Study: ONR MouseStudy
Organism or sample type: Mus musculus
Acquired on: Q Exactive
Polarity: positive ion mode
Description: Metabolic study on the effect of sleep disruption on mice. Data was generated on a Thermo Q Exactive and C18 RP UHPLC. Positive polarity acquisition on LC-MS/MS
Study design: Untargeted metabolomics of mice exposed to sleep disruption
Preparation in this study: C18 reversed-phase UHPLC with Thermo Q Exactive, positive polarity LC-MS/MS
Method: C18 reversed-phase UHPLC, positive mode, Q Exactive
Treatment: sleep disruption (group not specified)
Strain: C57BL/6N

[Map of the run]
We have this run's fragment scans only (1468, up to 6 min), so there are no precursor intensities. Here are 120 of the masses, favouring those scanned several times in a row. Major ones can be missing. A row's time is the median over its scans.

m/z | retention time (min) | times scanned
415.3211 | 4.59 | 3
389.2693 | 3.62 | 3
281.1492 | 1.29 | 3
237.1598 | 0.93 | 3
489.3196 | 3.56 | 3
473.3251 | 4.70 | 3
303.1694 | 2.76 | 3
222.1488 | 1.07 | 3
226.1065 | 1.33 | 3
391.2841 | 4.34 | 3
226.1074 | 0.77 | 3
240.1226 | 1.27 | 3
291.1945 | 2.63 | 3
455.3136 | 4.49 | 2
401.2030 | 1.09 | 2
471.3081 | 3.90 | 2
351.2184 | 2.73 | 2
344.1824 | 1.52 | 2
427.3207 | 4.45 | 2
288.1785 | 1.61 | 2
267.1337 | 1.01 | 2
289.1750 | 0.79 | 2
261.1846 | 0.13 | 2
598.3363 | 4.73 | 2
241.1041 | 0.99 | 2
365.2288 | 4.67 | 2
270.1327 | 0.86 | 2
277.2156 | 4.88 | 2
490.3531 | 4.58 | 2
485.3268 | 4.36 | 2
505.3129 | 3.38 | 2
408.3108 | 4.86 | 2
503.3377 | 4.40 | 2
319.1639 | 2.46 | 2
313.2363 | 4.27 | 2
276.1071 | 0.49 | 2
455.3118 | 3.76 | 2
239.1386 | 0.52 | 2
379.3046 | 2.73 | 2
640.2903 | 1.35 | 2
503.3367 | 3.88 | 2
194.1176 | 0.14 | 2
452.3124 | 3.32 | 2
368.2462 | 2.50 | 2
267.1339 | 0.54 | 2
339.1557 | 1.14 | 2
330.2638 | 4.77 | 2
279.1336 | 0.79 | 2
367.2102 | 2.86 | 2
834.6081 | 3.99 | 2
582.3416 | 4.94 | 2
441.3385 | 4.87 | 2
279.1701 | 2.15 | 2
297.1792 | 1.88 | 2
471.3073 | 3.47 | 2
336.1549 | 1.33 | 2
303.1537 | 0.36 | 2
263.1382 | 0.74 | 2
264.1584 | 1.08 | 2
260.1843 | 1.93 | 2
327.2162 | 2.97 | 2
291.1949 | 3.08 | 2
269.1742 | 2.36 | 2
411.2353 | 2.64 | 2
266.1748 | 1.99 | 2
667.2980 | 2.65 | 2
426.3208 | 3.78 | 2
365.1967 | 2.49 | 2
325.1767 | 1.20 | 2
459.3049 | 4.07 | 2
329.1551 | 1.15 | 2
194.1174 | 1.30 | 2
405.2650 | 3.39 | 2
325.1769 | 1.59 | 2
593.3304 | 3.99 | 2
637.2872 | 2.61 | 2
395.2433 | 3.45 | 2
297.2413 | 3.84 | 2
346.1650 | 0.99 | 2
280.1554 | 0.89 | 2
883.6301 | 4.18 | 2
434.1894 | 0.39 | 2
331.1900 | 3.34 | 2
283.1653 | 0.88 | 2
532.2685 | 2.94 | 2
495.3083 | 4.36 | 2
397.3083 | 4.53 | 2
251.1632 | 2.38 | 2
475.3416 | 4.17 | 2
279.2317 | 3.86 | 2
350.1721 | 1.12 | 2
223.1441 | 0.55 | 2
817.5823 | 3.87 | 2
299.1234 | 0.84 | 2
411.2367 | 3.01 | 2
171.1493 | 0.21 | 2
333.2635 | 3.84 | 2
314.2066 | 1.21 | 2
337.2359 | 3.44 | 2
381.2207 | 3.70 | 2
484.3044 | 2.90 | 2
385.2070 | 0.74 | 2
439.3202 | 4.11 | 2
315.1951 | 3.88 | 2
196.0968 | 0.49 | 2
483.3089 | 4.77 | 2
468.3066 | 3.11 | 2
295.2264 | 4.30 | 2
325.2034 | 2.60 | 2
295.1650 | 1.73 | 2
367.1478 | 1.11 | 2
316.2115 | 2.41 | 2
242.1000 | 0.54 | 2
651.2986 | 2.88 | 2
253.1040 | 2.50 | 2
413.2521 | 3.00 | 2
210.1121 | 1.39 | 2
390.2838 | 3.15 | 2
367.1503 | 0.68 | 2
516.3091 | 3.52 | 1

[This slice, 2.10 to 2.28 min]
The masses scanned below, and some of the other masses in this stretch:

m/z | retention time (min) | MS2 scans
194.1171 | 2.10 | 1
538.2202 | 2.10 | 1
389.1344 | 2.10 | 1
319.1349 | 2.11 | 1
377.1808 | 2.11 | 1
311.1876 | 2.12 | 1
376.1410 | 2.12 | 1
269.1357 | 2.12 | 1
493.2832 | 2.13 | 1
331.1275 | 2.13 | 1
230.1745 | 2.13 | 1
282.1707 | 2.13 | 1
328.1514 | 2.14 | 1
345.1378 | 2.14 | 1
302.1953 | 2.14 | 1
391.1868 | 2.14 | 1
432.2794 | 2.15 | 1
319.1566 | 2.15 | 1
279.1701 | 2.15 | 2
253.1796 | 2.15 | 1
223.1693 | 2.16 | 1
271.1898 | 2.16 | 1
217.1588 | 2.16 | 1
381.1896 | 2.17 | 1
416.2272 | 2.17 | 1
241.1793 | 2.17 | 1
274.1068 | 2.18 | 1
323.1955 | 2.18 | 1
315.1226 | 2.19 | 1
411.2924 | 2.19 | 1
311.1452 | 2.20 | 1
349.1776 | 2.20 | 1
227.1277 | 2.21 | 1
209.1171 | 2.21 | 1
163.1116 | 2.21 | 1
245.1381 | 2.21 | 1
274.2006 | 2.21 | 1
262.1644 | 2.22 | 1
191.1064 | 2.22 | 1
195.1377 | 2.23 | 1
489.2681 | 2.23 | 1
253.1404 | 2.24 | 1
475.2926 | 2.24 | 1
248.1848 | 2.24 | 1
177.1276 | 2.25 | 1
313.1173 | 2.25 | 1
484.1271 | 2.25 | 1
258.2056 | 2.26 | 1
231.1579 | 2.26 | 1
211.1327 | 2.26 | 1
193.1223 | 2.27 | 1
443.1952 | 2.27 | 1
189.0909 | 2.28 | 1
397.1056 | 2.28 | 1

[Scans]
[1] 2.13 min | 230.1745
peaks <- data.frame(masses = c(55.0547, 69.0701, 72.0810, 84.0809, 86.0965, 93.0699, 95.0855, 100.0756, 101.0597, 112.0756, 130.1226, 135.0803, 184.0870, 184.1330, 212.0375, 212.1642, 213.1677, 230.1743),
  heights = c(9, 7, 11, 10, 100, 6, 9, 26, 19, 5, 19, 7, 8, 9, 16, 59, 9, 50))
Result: The ion is C12H24NO3+. (p = 0.99).
Fragment ions: 230.1743 precursor; 212.1642 C12H22NO2+ (loss of H2O); 184.1330 C10H18NO2+ (loss of C2H6O); 135.0803 C9H11O+; 130.1226 C7H16NO+ (loss of C5H8O2); 112.0756 C6H10NO+ (loss of C6H14O2); 101.0597 C5H9O2+ (loss of C7H15NO); 100.0756 C5H10NO+ (loss of C7H14O2); 95.0855 C7H11+ (loss of C5H13NO3); 93.0699 C7H9+; 86.0965 C5H12N+ (loss of C7H12O3); 84.0809 C5H10N+ (loss of C7H14O3); 72.0810 C4H10N+ (loss of C8H14O3); 69.0701 C5H9+ (loss of C7H15NO3); 55.0547 C4H7+ (loss of C8H17NO3)

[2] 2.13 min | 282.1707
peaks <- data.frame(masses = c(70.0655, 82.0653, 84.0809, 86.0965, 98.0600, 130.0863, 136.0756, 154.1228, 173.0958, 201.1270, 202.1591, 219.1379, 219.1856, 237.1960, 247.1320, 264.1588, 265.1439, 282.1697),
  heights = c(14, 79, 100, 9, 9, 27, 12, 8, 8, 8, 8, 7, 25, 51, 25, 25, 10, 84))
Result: The ion is C15H24NO4+. (p = 0.99).
Fragment ions: 282.1697 precursor; 265.1439 C15H21O4+ (loss of NH3); 264.1588 C15H22NO3+ (loss of H2O); 247.1320 C15H19O3+ (loss of H2O + NH3); 219.1379 C14H19O2+ (loss of CH5NO2); 202.1591 C14H20N+ (loss of CH4O4); 201.1270 C14H17O+; 173.0958 C12H13O+; 154.1228 C9H16NO+ (loss of C6H8O3); 136.0756 C8H10NO+ (loss of C7H14O3); 130.0863 C6H12NO2+ (loss of C9H12O2); 98.0600 C5H8NO+ (loss of C10H16O3); 86.0965 C5H12N+ (loss of C10H12O4); 84.0809 C5H10N+ (loss of C10H14O4); 82.0653 C5H8N+; 70.0655 C4H8N+

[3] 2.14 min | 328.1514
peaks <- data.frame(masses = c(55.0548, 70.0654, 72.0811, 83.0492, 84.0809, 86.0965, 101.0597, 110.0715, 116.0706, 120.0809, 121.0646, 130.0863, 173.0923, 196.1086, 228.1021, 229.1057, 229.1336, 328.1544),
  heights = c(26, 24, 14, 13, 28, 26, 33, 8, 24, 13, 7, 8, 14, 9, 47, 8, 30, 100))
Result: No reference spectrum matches. No formula scored well. Neutral losses: C5H8O4 to 196.1086. Low-mass fragments fit 130.0863 C6H12NO2+, 120.0809 C8H10N+, 116.0706 C5H10NO2+, 101.0597 C5H9O2+, 86.0965 C5H12N+, 84.0809 C5H10N+, 83.0492 C5H7O+, 72.0811 C4H10N+, 70.0654 C4H8N+, 55.0548 C4H7+. Possible markers: 120.0809 (phenylalanine immonium), 86.0965 (leucine or isoleucine immonium), 84.0809 (lysine or pipecolate immonium).

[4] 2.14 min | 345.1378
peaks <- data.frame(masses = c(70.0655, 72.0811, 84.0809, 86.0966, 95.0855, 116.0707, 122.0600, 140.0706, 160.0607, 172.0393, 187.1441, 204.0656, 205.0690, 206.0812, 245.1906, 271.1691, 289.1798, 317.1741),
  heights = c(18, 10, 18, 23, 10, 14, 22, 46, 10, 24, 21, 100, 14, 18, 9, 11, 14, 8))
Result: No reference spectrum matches. No formula scored well. Low-mass fragments fit 116.0707 C5H10NO2+, 95.0855 C7H11+, 86.0966 C5H12N+, 84.0809 C5H10N+, 72.0811 C4H10N+, 70.0655 C4H8N+. Possible markers: 86.0966 (leucine or isoleucine immonium), 84.0809 (lysine or pipecolate immonium), 70.0655 (proline immonium).

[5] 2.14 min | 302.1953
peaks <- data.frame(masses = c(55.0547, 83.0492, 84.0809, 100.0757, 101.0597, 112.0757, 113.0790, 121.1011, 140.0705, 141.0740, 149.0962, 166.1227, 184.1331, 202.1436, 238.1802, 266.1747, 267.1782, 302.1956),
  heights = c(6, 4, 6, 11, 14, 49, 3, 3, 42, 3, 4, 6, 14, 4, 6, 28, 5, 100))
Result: Ion C15H28NO5+, likely [M+H]+ of C15H27NO5; structure open. (p = 0.91).
Fragment ions: 302.1956 precursor; 266.1747 C15H24NO3+ (loss of 2 H2O); 238.1802 C14H24NO2+ (loss of CH2O2 + H2O); 202.1436 C10H20NO3+ (loss of C5H8O2); 184.1331 C10H18NO2+ (loss of C5H10O3); 166.1227 C10H16NO+ (loss of C5H12O4); 149.0962 C10H13O+; 140.0705 C7H10NO2+ (loss of C8H18O3); 112.0757 C6H10NO+ (loss of C9H18O4); 101.0597 C5H9O2+; 100.0757 C5H10NO+; 84.0809 C5H10N+; 83.0492 C5H7O+; 55.0547 C4H7+

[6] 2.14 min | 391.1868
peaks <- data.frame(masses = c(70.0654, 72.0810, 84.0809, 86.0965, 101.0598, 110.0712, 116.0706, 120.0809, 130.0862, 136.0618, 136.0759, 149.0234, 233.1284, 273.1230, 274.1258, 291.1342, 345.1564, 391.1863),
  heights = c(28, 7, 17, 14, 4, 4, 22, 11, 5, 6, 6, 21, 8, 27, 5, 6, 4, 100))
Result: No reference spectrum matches. Formula candidates: C20H27N2O6+, score 0.19. Low-mass fragments fit 136.0759 C8H10NO+, 120.0809 C8H10N+, 116.0706 C5H10NO2+, 110.0712 C5H8N3+, 101.0598 C5H9O2+, 86.0965 C5H12N+, 84.0809 C5H10N+, 72.0810 C4H10N+, 70.0654 C4H8N+. Possible markers: 136.0759 (tyrosine immonium), 120.0809 (phenylalanine immonium), 110.0712 (histidine immonium).

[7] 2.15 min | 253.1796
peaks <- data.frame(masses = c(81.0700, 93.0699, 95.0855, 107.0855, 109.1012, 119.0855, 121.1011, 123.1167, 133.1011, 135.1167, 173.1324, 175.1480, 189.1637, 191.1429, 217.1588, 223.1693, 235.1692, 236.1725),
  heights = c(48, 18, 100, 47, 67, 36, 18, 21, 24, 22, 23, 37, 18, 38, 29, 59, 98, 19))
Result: Ion C15H25O3+, likely [M+H]+ of C15H24O3; structure open. (p = 0.88).
Fragment ions: 235.1692 C15H23O2+ (loss of H2O); 223.1693 C14H23O2+ (loss of CH2O); 217.1588 C15H21O+ (loss of 2 H2O); 191.1429 C13H19O+ (loss of C2H6O2); 189.1637 C14H21+ (loss of CH2O2 + H2O); 175.1480 C13H19+ (loss of C2H6O3); 173.1324 C13H17+; 135.1167 C10H15+ (loss of C5H10O3); 123.1167 C9H15+ (loss of C6H10O3); 119.0855 C9H11+ (loss of C6H14O3); 109.1012 C8H13+ (loss of C7H12O3); 107.0855 C8H11+ (loss of C7H14O3); 95.0855 C7H11+ (loss of C8H14O3); 93.0699 C7H9+ (loss of C8H16O3); 81.0700 C6H9+ (loss of C9H16O3)

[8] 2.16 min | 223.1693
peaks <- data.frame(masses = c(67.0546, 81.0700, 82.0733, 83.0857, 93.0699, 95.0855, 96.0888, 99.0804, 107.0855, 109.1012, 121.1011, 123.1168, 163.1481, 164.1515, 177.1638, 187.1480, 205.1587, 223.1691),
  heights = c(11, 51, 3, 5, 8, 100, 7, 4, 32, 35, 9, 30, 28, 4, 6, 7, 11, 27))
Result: The ion is C14H23O2+. (p = 1.00).
Fragment ions: 223.1691 precursor; 205.1587 C14H21O+ (loss of H2O); 187.1480 C14H19+ (loss of 2 H2O); 177.1638 C13H21+ (loss of CH2O2); 163.1481 C12H19+ (loss of C2H4O2); 123.1168 C9H15+ (loss of C5H8O2); 109.1012 C8H13+ (loss of C6H10O2); 107.0855 C8H11+ (loss of C6H12O2); 95.0855 C7H11+ (loss of C7H12O2); 93.0699 C7H9+ (loss of C7H14O2); 83.0857 C6H11+ (loss of C8H12O2); 81.0700 C6H9+ (loss of C8H14O2); 67.0546 C5H7+ (loss of C9H16O2)

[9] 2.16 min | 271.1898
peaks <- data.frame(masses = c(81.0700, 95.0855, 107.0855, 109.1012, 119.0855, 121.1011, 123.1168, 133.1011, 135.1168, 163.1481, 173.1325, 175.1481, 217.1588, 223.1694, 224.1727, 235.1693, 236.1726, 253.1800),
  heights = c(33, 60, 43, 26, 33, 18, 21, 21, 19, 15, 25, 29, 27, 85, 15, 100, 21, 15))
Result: Ion C15H27O4+, likely [M+H]+ of C15H26O4; structure open. (p = 0.91).
Fragment ions: 253.1800 C15H25O3+ (loss of H2O); 235.1693 C15H23O2+ (loss of 2 H2O); 223.1694 C14H23O2+ (loss of CH4O2); 217.1588 C15H21O+ (loss of 3 H2O); 175.1481 C13H19+; 173.1325 C13H17+; 163.1481 C12H19+ (loss of C3H8O4); 135.1168 C10H15+ (loss of C5H12O4); 123.1168 C9H15+ (loss of C6H12O4); 119.0855 C9H11+; 109.1012 C8H13+ (loss of C7H14O4); 107.0855 C8H11+ (loss of C7H16O4); 95.0855 C7H11+ (loss of C8H16O4); 81.0700 C6H9+ (loss of C9H18O4)
Structure candidates for C15H26O4 [M+H]+, most likely first: CC1CCC2C(C)(C)CC(C)(CO)C2(O)C1C(=O)O: 0.05; CC1(CO)C(O)CCC2(C)C1CCCC21OCCO1: 0.05; none of these: 0.90

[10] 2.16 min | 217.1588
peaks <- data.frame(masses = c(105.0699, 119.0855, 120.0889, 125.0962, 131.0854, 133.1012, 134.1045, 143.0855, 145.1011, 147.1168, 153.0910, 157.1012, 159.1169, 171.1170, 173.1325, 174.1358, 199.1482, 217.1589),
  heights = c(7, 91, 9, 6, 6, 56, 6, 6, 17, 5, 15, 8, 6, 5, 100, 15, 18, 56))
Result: Elutes with scan 7, and the two masses fit one molecule, C15H24O3, as [M+H]+ there and [M+H-2H2O]+ here. That would make the ion C15H21O+.
Fragment ions: 217.1589 precursor; 199.1482 C15H19+ (loss of H2O); 173.1325 C13H17+ (loss of C2H4O); 171.1170 C13H15+ (loss of C2H6O); 159.1169 C12H15+ (loss of C3H6O); 157.1012 C12H13+ (loss of C3H8O); 147.1168 C11H15+ (loss of C4H6O); 145.1011 C11H13+ (loss of C4H8O); 143.0855 C11H11+ (loss of C4H10O); 131.0854 C10H11+ (loss of C5H10O); 125.0962 C8H13O+ (loss of C7H8); 119.0855 C9H11+ (loss of C6H10O); 105.0699 C8H9+ (loss of C7H12O)

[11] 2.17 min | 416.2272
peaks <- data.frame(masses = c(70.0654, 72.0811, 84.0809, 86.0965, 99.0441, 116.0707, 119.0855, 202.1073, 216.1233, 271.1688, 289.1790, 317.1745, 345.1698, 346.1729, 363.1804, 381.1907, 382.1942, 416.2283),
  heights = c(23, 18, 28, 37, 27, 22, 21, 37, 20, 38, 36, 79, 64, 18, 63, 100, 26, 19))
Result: The ion is C20H34NO8+. (p = 0.99).
Fragment ions: 416.2283 precursor; 381.1907 C20H29O7+ (loss of H2O + NH3); 363.1804 C20H27O6+ (loss of 2 H2O + NH3); 345.1698 C20H25O5+; 317.1745 C19H25O4+; 289.1790 C18H25O3+; 271.1688 C18H23O2+; 216.1233 C10H18NO4+; 202.1073 C9H16NO4+; 119.0855 C9H11+; 99.0441 C5H7O2+

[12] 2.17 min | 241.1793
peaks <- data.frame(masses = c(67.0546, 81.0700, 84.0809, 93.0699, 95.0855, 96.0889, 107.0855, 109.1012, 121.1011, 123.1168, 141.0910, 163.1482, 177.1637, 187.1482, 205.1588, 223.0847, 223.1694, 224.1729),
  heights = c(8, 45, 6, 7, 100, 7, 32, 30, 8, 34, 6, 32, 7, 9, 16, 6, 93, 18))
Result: Ion C14H25O3+, likely [M+H]+ of C14H24O3; structure open. (p = 0.71).
Fragment ions: 223.1694 C14H23O2+ (loss of H2O); 205.1588 C14H21O+ (loss of 2 H2O); 187.1482 C14H19+ (loss of 3 H2O); 177.1637 C13H21+ (loss of CH2O2 + H2O); 163.1482 C12H19+ (loss of C2H6O3); 141.0910 C8H13O2+ (loss of C6H12O); 123.1168 C9H15+ (loss of C5H10O3); 109.1012 C8H13+ (loss of C6H12O3); 107.0855 C8H11+ (loss of C6H14O3); 95.0855 C7H11+ (loss of C7H14O3); 93.0699 C7H9+ (loss of C7H16O3); 81.0700 C6H9+ (loss of C8H16O3); 67.0546 C5H7+ (loss of C9H18O3)

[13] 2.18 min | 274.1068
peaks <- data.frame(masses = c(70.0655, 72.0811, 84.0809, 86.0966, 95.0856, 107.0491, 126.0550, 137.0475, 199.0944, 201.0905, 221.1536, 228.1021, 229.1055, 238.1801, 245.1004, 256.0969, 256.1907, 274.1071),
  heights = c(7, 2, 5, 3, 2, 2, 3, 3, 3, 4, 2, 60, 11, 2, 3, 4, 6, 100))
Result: Ion C15H16NO4+, likely [M+H]+ of C15H15NO4; structure open. (p = 0.88).
Fragment ions: 274.1071 precursor; 256.0969 C15H14NO3+ (loss of H2O); 228.1021 C14H14NO2+ (loss of CH2O2); 201.0905 C13H13O2+ (loss of C2H3NO2); 126.0550 C6H8NO2+ (loss of C9H8O2); 84.0809 C5H10N+ (loss of C10H6O4); 70.0655 C4H8N+

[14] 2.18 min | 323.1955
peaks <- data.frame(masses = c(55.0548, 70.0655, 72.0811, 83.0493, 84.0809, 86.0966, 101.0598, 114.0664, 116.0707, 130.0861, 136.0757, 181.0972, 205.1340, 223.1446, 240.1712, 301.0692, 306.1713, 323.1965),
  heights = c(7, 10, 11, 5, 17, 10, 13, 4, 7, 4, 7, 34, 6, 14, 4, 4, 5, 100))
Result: Tentative composition C17H27N2O4+. (p = 0.56).
Fragment ions: 323.1965 precursor; 306.1713 C17H24NO4+ (loss of NH3); 223.1446 C12H19N2O2+ (loss of C5H8O2); 205.1340 C12H17N2O+ (loss of C5H10O3); 181.0972 C9H13N2O2+ (loss of C8H14O2); 136.0757 C8H10NO+ (loss of C9H17NO3); 130.0861 C6H12NO2+ (loss of C11H15NO2); 116.0707 C5H10NO2+; 101.0598 C5H9O2+; 86.0966 C5H12N+; 84.0809 C5H10N+; 83.0493 C5H7O+; 72.0811 C4H10N+; 70.0655 C4H8N+; 55.0548 C4H7+

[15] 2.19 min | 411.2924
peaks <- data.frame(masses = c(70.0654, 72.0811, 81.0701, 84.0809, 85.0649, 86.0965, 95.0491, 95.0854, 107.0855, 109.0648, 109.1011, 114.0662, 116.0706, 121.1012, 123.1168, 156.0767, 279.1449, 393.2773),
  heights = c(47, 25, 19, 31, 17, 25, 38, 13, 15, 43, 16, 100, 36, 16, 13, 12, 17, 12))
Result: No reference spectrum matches. No formula scored well. Low-mass fragments fit 156.0767 C6H10N3O2+, 123.1168 C9H15+, 116.0706 C5H10NO2+, 109.1011 C8H13+, 107.0855 C8H11+, 95.0854 C7H11+, 86.0965 C5H12N+, 85.0649 C5H9O+, 84.0809 C5H10N+, 81.0701 C6H9+, 72.0811 C4H10N+, 70.0654 C4H8N+. Possible markers: 86.0965 (leucine or isoleucine immonium), 84.0809 (lysine or pipecolate immonium), 70.0654 (proline immonium).

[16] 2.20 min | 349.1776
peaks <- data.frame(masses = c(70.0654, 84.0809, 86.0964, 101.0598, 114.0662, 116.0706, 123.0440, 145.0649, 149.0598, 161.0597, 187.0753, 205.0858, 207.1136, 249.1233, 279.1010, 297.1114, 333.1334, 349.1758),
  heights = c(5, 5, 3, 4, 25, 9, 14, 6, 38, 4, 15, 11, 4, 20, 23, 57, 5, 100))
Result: Tentative composition C18H25N2O5+. A better scan would help confirm this. (p = 0.71).
Fragment ions: 349.1758 precursor; 249.1233 C13H17N2O3+ (loss of C5H8O2); 207.1136 C11H15N2O2+ (loss of C7H10O3); 205.0858 C12H13O3+ (loss of C6H12N2O2); 187.0753 C12H11O2+ (loss of C6H14N2O3); 161.0597 C10H9O2+ (loss of C8H16N2O3); 149.0598 C9H9O2+; 145.0649 C10H9O+; 123.0440 C7H7O2+; 116.0706 C5H10NO2+; 101.0598 C5H9O2+; 86.0964 C5H12N+; 84.0809 C5H10N+; 70.0654 C4H8N+

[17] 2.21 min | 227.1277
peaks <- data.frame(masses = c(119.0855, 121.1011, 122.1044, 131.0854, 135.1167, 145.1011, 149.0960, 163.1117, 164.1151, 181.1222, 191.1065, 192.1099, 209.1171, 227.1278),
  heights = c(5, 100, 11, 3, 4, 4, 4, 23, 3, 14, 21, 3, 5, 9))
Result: The ion is C12H19O4+. (p = 1.00).
Fragment ions: 227.1278 precursor; 209.1171 C12H17O3+ (loss of H2O); 191.1065 C12H15O2+ (loss of 2 H2O); 181.1222 C11H17O2+ (loss of CH2O2); 163.1117 C11H15O+ (loss of CH2O2 + H2O); 149.0960 C10H13O+ (loss of C2H6O3); 135.1167 C10H15+ (loss of C2H4O4); 119.0855 C9H11+ (loss of C3H8O4)

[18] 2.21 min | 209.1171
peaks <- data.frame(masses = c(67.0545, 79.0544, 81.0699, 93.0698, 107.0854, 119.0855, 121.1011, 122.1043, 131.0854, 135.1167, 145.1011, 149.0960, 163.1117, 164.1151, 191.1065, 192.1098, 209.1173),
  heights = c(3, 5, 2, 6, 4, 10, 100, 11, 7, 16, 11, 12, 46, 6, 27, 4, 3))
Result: The ion is C12H17O3+. (p = 1.00).
Fragment ions: 209.1173 precursor; 191.1065 C12H15O2+ (loss of H2O); 163.1117 C11H15O+ (loss of CH2O2); 149.0960 C10H13O+ (loss of C2H4O2); 145.1011 C11H13+ (loss of CH2O2 + H2O); 135.1167 C10H15+ (loss of C2H2O3); 131.0854 C10H11+ (loss of C2H6O3); 119.0855 C9H11+ (loss of C3H6O3); 93.0698 C7H9+ (loss of C5H8O3); 79.0544 C6H7+ (loss of C6H10O3)

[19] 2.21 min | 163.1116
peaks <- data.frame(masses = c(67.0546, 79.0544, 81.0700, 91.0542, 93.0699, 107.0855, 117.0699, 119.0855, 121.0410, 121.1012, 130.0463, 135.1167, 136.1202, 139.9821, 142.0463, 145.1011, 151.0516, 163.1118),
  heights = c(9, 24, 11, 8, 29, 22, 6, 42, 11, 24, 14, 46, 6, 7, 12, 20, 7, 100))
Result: The ion is C11H15O+. (p = 1.00).
Fragment ions: 163.1118 precursor; 145.1011 C11H13+ (loss of H2O); 135.1167 C10H15+ (loss of CO); 119.0855 C9H11+ (loss of C2H4O); 117.0699 C9H9+ (loss of C2H6O); 107.0855 C8H11+ (loss of C3H4O); 93.0699 C7H9+ (loss of C4H6O); 91.0542 C7H7+ (loss of C4H8O); 81.0700 C6H9+ (loss of C5H6O); 79.0544 C6H7+ (loss of C5H8O); 67.0546 C5H7+ (loss of C6H8O)

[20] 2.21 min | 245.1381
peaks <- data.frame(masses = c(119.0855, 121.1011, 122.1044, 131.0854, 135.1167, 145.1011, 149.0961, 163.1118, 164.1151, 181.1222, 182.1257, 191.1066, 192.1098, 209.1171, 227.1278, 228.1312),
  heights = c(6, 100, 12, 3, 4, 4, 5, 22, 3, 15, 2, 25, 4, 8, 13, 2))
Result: Ion C12H21O5+, likely [M+H]+ of C12H20O5; structure open. (p = 0.99).
Fragment ions: 227.1278 C12H19O4+ (loss of H2O); 209.1171 C12H17O3+ (loss of 2 H2O); 191.1066 C12H15O2+ (loss of 3 H2O); 181.1222 C11H17O2+ (loss of CH2O2 + H2O); 163.1118 C11H15O+; 149.0961 C10H13O+; 135.1167 C10H15+ (loss of C2H6O5); 119.0855 C9H11+

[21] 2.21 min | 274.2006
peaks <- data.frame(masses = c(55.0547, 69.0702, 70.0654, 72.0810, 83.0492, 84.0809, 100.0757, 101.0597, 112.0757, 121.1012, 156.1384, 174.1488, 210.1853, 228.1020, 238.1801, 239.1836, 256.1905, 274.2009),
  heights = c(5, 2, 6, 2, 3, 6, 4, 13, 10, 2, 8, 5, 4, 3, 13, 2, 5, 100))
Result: Ion C14H28NO4+, likely [M+H]+ of C14H27NO4; structure open. (p = 0.95).
Fragment ions: 274.2009 precursor; 256.1905 C14H26NO3+ (loss of H2O); 238.1801 C14H24NO2+ (loss of 2 H2O); 210.1853 C13H24NO+ (loss of CH2O2 + H2O); 174.1488 C9H20NO2+ (loss of C5H8O2); 156.1384 C9H18NO+ (loss of C5H10O3); 112.0757 C6H10NO+ (loss of C8H18O3); 101.0597 C5H9O2+ (loss of C9H19NO2); 100.0757 C5H10NO+ (loss of C9H18O3); 84.0809 C5H10N+ (loss of C9H18O4); 83.0492 C5H7O+ (loss of C9H21NO3); 72.0810 C4H10N+; 70.0654 C4H8N+; 69.0702 C5H9+; 55.0547 C4H7+
Structure candidates for C14H27NO4 [M+H]+, most likely first: O=C(O)CCCCCCCCNCCCCC(=O)O (in silico): 0.16; none of these: 0.84

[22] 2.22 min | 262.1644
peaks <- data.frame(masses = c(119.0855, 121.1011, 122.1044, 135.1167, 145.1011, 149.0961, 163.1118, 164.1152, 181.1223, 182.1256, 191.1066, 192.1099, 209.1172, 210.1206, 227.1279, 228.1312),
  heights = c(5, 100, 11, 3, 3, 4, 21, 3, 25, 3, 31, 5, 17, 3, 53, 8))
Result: Appears at about the same time as scan 20, and the two masses fit one molecule, C12H20O5, as [M+H]+ there and [M+NH4]+ here. So this ion is probably C12H24NO5+.
Fragment ions: 227.1279 C12H19O4+ (loss of H2O + NH3); 209.1172 C12H17O3+ (loss of 2 H2O + NH3); 191.1066 C12H15O2+; 181.1223 C11H17O2+; 163.1118 C11H15O+; 119.0855 C9H11+

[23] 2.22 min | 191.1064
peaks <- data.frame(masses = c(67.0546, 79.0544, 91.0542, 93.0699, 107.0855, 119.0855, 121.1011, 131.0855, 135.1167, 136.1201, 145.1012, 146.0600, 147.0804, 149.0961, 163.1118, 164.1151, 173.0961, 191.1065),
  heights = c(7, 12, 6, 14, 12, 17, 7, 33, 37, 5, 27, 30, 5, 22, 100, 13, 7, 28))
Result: The ion is C12H15O2+. (p = 1.00).
Fragment ions: 191.1065 precursor; 173.0961 C12H13O+ (loss of H2O); 163.1118 C11H15O+ (loss of CO); 149.0961 C10H13O+ (loss of C2H2O); 147.0804 C10H11O+ (loss of C2H4O); 145.1012 C11H13+ (loss of CH2O2); 135.1167 C10H15+ (loss of C2O2); 131.0855 C10H11+ (loss of C2H4O2); 119.0855 C9H11+ (loss of C3H4O2); 107.0855 C8H11+ (loss of C4H4O2); 93.0699 C7H9+ (loss of C5H6O2); 91.0542 C7H7+ (loss of C5H8O2); 79.0544 C6H7+ (loss of C6H8O2); 67.0546 C5H7+ (loss of C7H8O2)

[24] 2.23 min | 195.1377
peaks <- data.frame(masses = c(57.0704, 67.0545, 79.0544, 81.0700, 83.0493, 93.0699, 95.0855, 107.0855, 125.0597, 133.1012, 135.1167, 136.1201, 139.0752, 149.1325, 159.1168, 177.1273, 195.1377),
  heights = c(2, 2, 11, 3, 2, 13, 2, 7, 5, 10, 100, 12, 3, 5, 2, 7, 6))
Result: The ion is C12H19O2+. (p = 1.00).
Fragment ions: 195.1377 precursor; 177.1273 C12H17O+ (loss of H2O); 149.1325 C11H17+ (loss of CH2O2); 135.1167 C10H15+ (loss of C2H4O2); 125.0597 C7H9O2+ (loss of C5H10); 107.0855 C8H11+ (loss of C4H8O2); 93.0699 C7H9+ (loss of C5H10O2); 79.0544 C6H7+ (loss of C6H12O2)

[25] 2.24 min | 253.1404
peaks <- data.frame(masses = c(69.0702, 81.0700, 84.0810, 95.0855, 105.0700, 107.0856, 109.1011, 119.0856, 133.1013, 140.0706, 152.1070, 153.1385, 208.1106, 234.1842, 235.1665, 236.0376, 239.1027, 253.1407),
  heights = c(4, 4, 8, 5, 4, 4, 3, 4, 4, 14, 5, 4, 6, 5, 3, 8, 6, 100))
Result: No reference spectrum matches. No formula scored well. Low-mass fragments fit 109.1011 C8H13+, 95.0855 C7H11+, 84.0810 C5H10N+, 81.0700 C6H9+, 69.0702 C5H9+. Possible markers: 84.0810 (lysine or pipecolate immonium).

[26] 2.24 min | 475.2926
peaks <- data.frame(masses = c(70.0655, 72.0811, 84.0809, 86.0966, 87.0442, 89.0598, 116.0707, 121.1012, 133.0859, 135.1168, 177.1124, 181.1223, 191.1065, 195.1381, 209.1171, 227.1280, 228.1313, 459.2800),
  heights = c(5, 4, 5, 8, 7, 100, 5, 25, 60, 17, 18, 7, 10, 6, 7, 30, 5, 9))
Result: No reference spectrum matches. No formula scored well. Low-mass fragments fit 135.1168 C10H15+, 89.0598 C4H9O2+, 87.0442 C4H7O2+, 86.0966 C5H12N+, 84.0809 C5H10N+. Possible markers: 89.0598 (polyethylene glycol unit).

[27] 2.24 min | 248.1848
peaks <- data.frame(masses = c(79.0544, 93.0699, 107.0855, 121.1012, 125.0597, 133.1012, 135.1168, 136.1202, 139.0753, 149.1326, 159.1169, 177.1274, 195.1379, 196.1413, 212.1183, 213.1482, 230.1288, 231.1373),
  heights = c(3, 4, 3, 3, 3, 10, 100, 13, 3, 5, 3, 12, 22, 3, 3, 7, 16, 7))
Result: Ion C12H26NO4+, likely [M+NH4]+ of C12H22O4; structure open. (p = 0.98).
Fragment ions: 213.1482 C12H21O3+ (loss of H2O + NH3); 195.1379 C12H19O2+ (loss of 2 H2O + NH3); 177.1274 C12H17O+; 149.1326 C11H17+; 135.1168 C10H15+

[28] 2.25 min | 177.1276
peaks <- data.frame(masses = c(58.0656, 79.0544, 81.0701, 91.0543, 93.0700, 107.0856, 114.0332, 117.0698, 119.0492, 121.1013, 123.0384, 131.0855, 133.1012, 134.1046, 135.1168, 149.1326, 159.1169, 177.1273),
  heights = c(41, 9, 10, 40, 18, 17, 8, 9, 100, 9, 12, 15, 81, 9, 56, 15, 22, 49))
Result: The ion is C12H17O+. (p = 1.00).
Fragment ions: 177.1273 precursor; 159.1169 C12H15+ (loss of H2O); 149.1326 C11H17+ (loss of CO); 135.1168 C10H15+ (loss of C2H2O); 131.0855 C10H11+ (loss of C2H6O); 119.0492 C8H7O+ (loss of C4H10); 117.0698 C9H9+ (loss of C3H8O); 107.0856 C8H11+ (loss of C4H6O); 93.0700 C7H9+ (loss of C5H8O); 91.0543 C7H7+ (loss of C5H10O); 81.0701 C6H9+ (loss of C6H8O); 79.0544 C6H7+ (loss of C6H10O)

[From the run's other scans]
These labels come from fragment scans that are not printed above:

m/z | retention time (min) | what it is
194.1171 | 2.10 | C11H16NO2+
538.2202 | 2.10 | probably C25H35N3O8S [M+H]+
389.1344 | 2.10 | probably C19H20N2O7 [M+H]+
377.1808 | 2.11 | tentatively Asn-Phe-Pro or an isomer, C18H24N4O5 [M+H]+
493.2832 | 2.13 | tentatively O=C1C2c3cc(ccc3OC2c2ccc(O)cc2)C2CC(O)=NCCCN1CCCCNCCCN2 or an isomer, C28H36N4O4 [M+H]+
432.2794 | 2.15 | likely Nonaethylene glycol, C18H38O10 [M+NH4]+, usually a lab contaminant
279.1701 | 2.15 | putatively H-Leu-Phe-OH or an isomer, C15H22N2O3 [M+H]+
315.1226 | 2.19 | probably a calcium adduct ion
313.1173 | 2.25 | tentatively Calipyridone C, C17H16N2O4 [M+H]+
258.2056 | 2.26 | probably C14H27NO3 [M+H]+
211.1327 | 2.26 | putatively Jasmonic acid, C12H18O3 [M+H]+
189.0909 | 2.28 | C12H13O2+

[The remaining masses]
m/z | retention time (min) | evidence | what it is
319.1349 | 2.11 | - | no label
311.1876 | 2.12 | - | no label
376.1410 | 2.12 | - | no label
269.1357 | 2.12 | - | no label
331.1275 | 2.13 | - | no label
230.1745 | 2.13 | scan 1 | C12H24NO3+
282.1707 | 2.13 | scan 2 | C15H24NO4+
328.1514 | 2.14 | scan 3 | no label
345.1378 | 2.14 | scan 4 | no label
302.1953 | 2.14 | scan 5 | probably C15H27NO5 [M+H]+
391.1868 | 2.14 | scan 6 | no label
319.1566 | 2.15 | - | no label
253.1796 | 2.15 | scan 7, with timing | probably [M+H-H2O]+ of the molecule that gives 271.1898 (C15H26O4)
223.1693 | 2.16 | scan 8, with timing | probably [M+H-H2O]+ of the molecule that gives 241.1793 (C14H24O3)
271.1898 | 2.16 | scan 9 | probably C15H26O4 [M+H]+
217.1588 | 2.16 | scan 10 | C15H21O+
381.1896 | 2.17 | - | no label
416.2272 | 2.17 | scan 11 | C20H34NO8+
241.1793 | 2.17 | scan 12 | probably C14H24O3 [M+H]+
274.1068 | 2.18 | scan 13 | probably C15H15NO4 [M+H]+
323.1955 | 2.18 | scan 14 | tentatively C17H27N2O4+
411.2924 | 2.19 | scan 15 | no label
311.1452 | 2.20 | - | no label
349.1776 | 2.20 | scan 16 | tentatively C18H25N2O5+
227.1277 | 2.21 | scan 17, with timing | probably [M+H-H2O]+ of the molecule that gives 245.1381 (C12H20O5)
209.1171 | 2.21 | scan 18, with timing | probably [M+H-2H2O]+ of the molecule that gives 245.1381 (C12H20O5)
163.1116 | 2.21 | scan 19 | C11H15O+
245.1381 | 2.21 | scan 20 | probably C12H20O5 [M+H]+
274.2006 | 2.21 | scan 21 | probably C14H27NO4 [M+H]+
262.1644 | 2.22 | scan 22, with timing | probably [M+NH4]+ of the molecule that gives 245.1381 (C12H20O5)
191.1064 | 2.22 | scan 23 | C12H15O2+
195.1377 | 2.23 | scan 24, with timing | probably [M+H-2H2O]+ of the molecule that gives 248.1848 (C12H22O4)
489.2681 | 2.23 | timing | probably [2M+H]+ of the molecule that gives 245.1381 (C12H20O5)
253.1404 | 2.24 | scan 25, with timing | probably [M+Na]+ of the molecule that gives 248.1848 (C12H22O4)
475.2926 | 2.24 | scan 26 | no label
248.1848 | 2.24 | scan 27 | probably C12H22O4 [M+NH4]+
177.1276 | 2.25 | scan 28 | C12H17O+
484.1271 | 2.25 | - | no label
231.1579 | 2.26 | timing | probably [M+H]+ of the molecule that gives 248.1848 (C12H22O4)
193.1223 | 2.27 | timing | probably [M+H-H2O]+ of the molecule that gives 211.1327 (putatively Jasmonic acid)
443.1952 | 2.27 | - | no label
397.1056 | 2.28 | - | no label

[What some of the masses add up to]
- At 2.16 min, 2 masses probably come from one molecule, C15H26O4: 271.1898 [M+H]+ and 253.1796 [M+H-H2O]+.
- At 2.17 min, 2 masses probably come from one molecule, C14H24O3: 241.1793 [M+H]+ and 223.1693 [M+H-H2O]+.
- At 2.21 min, 5 masses probably come from one molecule, C12H20O5: 245.1381 [M+H]+, 262.1644 [M+NH4]+, 227.1277 [M+H-H2O]+, 209.1171 [M+H-2H2O]+ and 489.2681 [2M+H]+.
- At 2.24 min, 4 masses probably come from one molecule, C12H22O4: 248.1848 [M+NH4]+, 231.1579 [M+H]+, 253.1404 [M+Na]+ and 195.1377 [M+H-2H2O]+.
- At 2.26 min, 2 masses probably come from one molecule, putatively Jasmonic acid (C12H18O3): 211.1327 [M+H]+ and 193.1223 [M+H-H2O]+.